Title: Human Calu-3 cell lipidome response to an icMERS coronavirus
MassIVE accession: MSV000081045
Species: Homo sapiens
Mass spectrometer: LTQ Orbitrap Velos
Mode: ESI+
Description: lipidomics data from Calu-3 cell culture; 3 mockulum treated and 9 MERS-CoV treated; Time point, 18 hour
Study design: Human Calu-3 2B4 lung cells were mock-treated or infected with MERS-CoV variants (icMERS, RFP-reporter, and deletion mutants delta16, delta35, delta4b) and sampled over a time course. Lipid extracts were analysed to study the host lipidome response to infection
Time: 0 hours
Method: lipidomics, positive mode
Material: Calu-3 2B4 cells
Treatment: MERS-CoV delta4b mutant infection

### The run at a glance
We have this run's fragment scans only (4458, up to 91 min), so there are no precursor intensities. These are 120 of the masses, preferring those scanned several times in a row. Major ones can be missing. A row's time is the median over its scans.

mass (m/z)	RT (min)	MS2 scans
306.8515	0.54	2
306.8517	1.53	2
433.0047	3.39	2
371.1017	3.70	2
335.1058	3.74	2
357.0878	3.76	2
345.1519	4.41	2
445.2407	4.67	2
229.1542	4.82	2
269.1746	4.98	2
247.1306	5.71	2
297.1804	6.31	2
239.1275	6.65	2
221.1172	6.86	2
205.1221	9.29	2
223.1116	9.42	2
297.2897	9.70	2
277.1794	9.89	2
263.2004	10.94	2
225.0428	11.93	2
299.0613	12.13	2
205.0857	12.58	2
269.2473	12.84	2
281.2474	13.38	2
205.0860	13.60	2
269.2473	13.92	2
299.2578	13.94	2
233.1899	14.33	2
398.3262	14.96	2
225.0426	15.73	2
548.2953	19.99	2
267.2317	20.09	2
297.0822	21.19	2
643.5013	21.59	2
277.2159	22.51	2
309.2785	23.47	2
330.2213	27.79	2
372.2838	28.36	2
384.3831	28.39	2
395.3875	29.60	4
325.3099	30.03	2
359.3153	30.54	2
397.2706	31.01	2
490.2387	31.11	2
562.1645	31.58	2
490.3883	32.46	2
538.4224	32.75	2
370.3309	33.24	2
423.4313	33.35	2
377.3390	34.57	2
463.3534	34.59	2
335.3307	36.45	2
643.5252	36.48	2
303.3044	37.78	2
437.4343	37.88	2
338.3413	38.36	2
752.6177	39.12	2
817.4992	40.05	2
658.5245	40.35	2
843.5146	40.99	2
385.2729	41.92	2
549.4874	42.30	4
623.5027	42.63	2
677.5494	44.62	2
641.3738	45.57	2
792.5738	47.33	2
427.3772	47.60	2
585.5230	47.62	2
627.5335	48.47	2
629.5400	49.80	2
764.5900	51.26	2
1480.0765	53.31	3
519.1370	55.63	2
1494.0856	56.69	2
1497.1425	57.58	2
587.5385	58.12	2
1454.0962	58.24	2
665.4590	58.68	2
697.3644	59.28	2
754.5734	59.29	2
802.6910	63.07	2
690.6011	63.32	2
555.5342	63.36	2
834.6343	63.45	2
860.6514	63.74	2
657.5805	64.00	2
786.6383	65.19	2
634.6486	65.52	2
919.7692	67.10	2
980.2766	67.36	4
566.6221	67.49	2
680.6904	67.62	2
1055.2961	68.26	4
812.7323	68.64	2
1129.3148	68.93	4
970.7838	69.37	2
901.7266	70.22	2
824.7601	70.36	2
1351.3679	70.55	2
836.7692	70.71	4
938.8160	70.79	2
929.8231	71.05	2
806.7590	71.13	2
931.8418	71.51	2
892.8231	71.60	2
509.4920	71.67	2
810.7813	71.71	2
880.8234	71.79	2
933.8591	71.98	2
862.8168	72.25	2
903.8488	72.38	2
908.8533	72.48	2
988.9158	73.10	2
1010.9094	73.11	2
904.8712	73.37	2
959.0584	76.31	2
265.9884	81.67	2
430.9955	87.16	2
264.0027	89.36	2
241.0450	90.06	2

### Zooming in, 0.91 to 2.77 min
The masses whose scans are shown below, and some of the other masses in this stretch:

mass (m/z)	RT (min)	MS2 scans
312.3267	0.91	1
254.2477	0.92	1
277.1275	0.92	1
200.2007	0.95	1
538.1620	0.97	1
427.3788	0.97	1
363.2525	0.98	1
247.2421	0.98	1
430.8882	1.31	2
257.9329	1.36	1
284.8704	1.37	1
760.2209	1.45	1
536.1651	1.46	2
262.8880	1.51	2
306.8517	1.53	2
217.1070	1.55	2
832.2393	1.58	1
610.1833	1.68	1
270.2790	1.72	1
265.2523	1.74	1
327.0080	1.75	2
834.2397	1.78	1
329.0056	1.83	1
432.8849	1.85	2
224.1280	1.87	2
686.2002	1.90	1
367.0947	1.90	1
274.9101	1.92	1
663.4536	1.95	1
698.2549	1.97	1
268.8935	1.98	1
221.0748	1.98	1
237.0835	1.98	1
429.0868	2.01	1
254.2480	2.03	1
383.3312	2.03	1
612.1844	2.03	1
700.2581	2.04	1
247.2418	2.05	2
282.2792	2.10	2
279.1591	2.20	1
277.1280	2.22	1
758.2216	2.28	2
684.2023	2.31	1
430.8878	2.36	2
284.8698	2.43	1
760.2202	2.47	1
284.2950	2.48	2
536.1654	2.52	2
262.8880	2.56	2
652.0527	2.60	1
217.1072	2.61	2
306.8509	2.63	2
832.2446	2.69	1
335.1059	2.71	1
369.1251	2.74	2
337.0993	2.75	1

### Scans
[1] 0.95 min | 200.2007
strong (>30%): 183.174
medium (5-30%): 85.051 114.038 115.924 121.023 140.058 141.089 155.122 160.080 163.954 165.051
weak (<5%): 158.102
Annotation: Composition C12H26NO+; not identified further. (p = 0.97).
Peak assignments:
  183.174: C12H23O+ loss of NH3

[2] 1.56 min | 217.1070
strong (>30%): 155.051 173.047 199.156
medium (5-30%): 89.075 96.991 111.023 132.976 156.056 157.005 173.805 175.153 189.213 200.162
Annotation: Composition C10H17O5+; not identified further. A better scan would help confirm this. Much of the strong signal is not assigned to this ion.

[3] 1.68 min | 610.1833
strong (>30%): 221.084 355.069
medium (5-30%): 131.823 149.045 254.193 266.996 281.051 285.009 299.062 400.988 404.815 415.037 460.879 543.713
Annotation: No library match. Formula: undetermined. Fragments with one fitting formula: 149.045 C5H9O5+.

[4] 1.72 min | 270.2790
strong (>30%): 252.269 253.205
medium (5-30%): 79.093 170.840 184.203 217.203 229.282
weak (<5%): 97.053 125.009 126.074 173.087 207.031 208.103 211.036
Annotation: Tentative composition C17H36NO+.

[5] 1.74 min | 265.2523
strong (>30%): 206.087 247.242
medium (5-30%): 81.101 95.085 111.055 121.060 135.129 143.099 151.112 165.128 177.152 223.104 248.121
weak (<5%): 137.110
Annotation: Tentative composition C18H33O+. (p = 0.88).
Peak assignments:
  95.085: C7H11+
  151.112: C10H15O+
  247.242: C18H31+ loss of H2O

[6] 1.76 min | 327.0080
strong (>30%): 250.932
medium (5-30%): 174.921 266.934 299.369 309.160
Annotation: Composition C9H19Cl3O4P+; not identified further. A better scan would help confirm this. Much of the strong signal is not assigned to this ion.

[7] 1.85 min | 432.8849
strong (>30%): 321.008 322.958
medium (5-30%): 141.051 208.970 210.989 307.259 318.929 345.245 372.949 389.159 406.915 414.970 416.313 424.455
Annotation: Reads as inorganic or metal-containing ion. A better scan would help confirm this. (p = 0.78)

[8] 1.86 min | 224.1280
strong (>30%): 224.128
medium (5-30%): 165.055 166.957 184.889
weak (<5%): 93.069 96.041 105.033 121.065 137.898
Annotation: Tentative composition C12H18NO3+. A better scan would help confirm this.

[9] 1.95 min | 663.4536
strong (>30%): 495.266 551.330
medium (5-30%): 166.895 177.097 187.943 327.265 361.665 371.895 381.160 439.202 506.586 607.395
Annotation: Likely Tris(2,4-di-tert-butylphenyl)phosphate, CC(C)(C)c1ccc(OP(=O)(Oc2ccc(C(C)(C)C)cc2C(C)(C)C)Oc2ccc(C(C)(C)C)cc2C(C)(C)C)c(C(C)(C)C)c1 or a close isomer (C42H63O4P, [M+H]+). (p = 0.74). Likely class: Organic phosphoric acids and derivatives.
Chance of each structure for C42H63O4P [M+H]+:
  Tris(2,4-di-tert-butylphenyl)phosphate, CC(C)(C)c1ccc(OP(=O)(Oc2ccc(C(C)(C)C)cc2C(C)(C)C)Oc2ccc(C(C)(C)C)cc2C(C)(C)C)c(C(C)(C)C)c1, p=0.39
  tris(3,5-ditert-butylphenyl) phosphate, CC(C)(C)c1cc(OP(=O)(Oc2cc(C(C)(C)C)cc(C(C)(C)C)c2)Oc2cc(C(C)(C)C)cc(C(C)(C)C)c2)cc(C(C)(C)C)c1, p=0.04
  other, p=0.57
Peak assignments:
  381.160: C23H26O3P+
  439.202: C26H32O4P+
  495.266: C30H40O4P+
  551.330: C34H48O4P+

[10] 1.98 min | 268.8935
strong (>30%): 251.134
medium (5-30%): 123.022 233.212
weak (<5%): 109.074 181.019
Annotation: Reads as inorganic or metal-containing ion. A better scan would help confirm this. (p = 0.75)

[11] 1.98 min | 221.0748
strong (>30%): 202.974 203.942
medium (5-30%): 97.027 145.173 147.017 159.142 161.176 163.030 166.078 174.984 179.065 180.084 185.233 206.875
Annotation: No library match. Formula: undetermined. Mass differences fit C2H2O to 179.065.

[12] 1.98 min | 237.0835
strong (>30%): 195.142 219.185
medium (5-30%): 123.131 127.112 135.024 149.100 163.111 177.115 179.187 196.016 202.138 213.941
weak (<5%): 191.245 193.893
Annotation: Reads as inorganic or metal-containing ion. A better scan would help confirm this. (p = 0.84)

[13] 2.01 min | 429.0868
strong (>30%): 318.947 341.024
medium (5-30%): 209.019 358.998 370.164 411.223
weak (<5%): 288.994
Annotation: Reads as siloxane background ion. A better scan would help confirm this. (p = 0.84)

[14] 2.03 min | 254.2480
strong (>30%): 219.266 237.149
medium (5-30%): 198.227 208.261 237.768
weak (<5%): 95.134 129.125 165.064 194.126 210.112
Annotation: Composition C16H32NO+; not identified further. A better scan would help confirm this. Much of the strong signal is not assigned to this ion.

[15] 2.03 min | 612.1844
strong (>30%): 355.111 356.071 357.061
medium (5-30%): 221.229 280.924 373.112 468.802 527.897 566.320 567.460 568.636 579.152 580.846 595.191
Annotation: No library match. Formula candidates: C34H30NO10+, score 0.12.

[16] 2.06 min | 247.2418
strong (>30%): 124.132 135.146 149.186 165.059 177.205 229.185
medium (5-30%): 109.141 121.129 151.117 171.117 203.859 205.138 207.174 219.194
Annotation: Composition C18H31+; not identified further. Possibly formed in the source. Much of the strong signal is not assigned to this ion.

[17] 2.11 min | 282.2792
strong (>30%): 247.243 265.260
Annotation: Tentative composition C18H36NO+. Much of the strong signal is not assigned to this ion.

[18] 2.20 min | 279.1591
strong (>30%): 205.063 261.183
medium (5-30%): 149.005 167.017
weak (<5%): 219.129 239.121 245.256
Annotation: Tentative composition C16H23O4+. A better scan would help confirm this. Much of the strong signal is not assigned to this ion.

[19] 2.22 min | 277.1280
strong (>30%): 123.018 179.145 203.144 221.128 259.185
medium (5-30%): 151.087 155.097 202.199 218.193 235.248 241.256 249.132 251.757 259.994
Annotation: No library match. Formula: undetermined. Mass differences fit CO to 249.132. Fragments with one fitting formula: 123.018 C5H3N2O2+.

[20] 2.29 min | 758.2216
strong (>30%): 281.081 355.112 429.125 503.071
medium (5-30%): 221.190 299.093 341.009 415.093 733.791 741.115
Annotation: Reads as siloxane background ion. A better scan would help confirm this. (p = 0.93)

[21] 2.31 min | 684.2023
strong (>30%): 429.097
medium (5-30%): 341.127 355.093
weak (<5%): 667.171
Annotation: Reads as siloxane background ion. A better scan would help confirm this. (p = 0.93)

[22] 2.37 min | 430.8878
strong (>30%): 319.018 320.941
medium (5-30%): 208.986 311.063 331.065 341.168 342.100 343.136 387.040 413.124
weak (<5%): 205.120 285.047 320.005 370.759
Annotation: Reads as inorganic or metal-containing ion. A better scan would help confirm this. (p = 0.78)

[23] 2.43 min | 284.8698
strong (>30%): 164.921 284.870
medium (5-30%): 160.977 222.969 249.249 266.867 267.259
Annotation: Reads as inorganic or metal-containing ion. (p = 0.65)

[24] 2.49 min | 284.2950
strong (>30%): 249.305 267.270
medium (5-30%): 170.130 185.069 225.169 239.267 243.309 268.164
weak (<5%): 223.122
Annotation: Tentative composition C18H38NO+.

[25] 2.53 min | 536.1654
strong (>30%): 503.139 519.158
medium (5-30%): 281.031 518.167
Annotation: Reads as siloxane background ion. A better scan would help confirm this. (p = 0.93)

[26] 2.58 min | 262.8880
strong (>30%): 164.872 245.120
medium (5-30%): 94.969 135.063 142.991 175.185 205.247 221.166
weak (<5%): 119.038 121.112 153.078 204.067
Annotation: Reads as inorganic or metal-containing ion. A better scan would help confirm this. (p = 0.77)

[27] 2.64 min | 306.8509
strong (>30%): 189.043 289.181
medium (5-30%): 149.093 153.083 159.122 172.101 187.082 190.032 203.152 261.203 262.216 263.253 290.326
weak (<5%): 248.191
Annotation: Reads as inorganic or metal-containing ion. A better scan would help confirm this. (p = 0.78)

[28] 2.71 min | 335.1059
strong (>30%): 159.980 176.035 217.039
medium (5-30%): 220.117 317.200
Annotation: Tentative composition C16H19N2O4S+. A better scan would help confirm this.

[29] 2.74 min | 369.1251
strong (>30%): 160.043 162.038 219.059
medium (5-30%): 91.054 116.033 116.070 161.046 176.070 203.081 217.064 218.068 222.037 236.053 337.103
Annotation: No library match. Formula: undetermined. Fragments with one fitting formula: 116.070 C5H10NO2+, 91.054 C7H7+.

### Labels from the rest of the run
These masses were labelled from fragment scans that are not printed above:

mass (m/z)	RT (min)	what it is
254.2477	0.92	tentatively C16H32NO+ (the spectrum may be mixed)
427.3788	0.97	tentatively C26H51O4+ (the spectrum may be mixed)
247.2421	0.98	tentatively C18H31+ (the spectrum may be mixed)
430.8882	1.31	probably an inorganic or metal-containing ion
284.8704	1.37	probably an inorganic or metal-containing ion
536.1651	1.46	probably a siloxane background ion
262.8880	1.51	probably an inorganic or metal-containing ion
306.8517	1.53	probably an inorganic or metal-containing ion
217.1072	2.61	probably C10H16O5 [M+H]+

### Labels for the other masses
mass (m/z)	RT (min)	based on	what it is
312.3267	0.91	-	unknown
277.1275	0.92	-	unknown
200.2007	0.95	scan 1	C12H26NO+
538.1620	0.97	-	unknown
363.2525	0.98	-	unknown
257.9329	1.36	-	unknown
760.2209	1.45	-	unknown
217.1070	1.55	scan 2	probably C10H17O5+ (the spectrum may be mixed)
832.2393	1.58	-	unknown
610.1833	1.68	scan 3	unknown
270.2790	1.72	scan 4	tentatively C17H36NO+
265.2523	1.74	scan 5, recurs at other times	tentatively C18H33O+ (perhaps background, or a peak's tail)
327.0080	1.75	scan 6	probably C9H19Cl3O4P+ (the spectrum may be mixed)
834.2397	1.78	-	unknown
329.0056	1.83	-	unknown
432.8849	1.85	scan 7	probably an inorganic or metal-containing ion
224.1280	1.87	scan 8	tentatively C12H18NO3+
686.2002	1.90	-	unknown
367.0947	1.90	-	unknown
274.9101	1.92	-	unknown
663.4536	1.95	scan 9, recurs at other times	likely Tris(2,4-di-tert-butylphenyl)phosphate or an isomer, C42H63O4P [M+H]+, usually a lab contaminant (perhaps background, or a peak's tail)
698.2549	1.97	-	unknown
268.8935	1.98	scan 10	probably an inorganic or metal-containing ion
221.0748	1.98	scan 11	unknown
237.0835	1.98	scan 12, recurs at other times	probably an inorganic or metal-containing ion (perhaps background, or a peak's tail)
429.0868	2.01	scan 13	probably a siloxane background ion
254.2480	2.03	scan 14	probably C16H32NO+ (the spectrum may be mixed)
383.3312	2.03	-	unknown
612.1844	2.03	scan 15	unknown
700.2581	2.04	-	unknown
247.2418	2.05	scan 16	probably C18H31+ (the spectrum may be mixed)
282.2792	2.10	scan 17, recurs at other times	tentatively C18H36NO+ (the spectrum may be mixed) (perhaps background, or a peak's tail)
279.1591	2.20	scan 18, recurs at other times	tentatively C16H23O4+ (the spectrum may be mixed) (perhaps background, or a peak's tail)
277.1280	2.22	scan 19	unknown
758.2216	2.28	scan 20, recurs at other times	probably a siloxane background ion (perhaps background, or a peak's tail)
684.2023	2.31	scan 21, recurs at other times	probably a siloxane background ion (perhaps background, or a peak's tail)
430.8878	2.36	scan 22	probably an inorganic or metal-containing ion
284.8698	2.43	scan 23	probably an inorganic or metal-containing ion
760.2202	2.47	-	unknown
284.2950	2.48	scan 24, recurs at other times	tentatively C18H38NO+ (perhaps background, or a peak's tail)
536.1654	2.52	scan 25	probably a siloxane background ion
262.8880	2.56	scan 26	probably an inorganic or metal-containing ion
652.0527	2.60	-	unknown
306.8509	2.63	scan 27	probably an inorganic or metal-containing ion
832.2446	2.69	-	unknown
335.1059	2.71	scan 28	tentatively C16H19N2O4S+
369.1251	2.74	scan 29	unknown
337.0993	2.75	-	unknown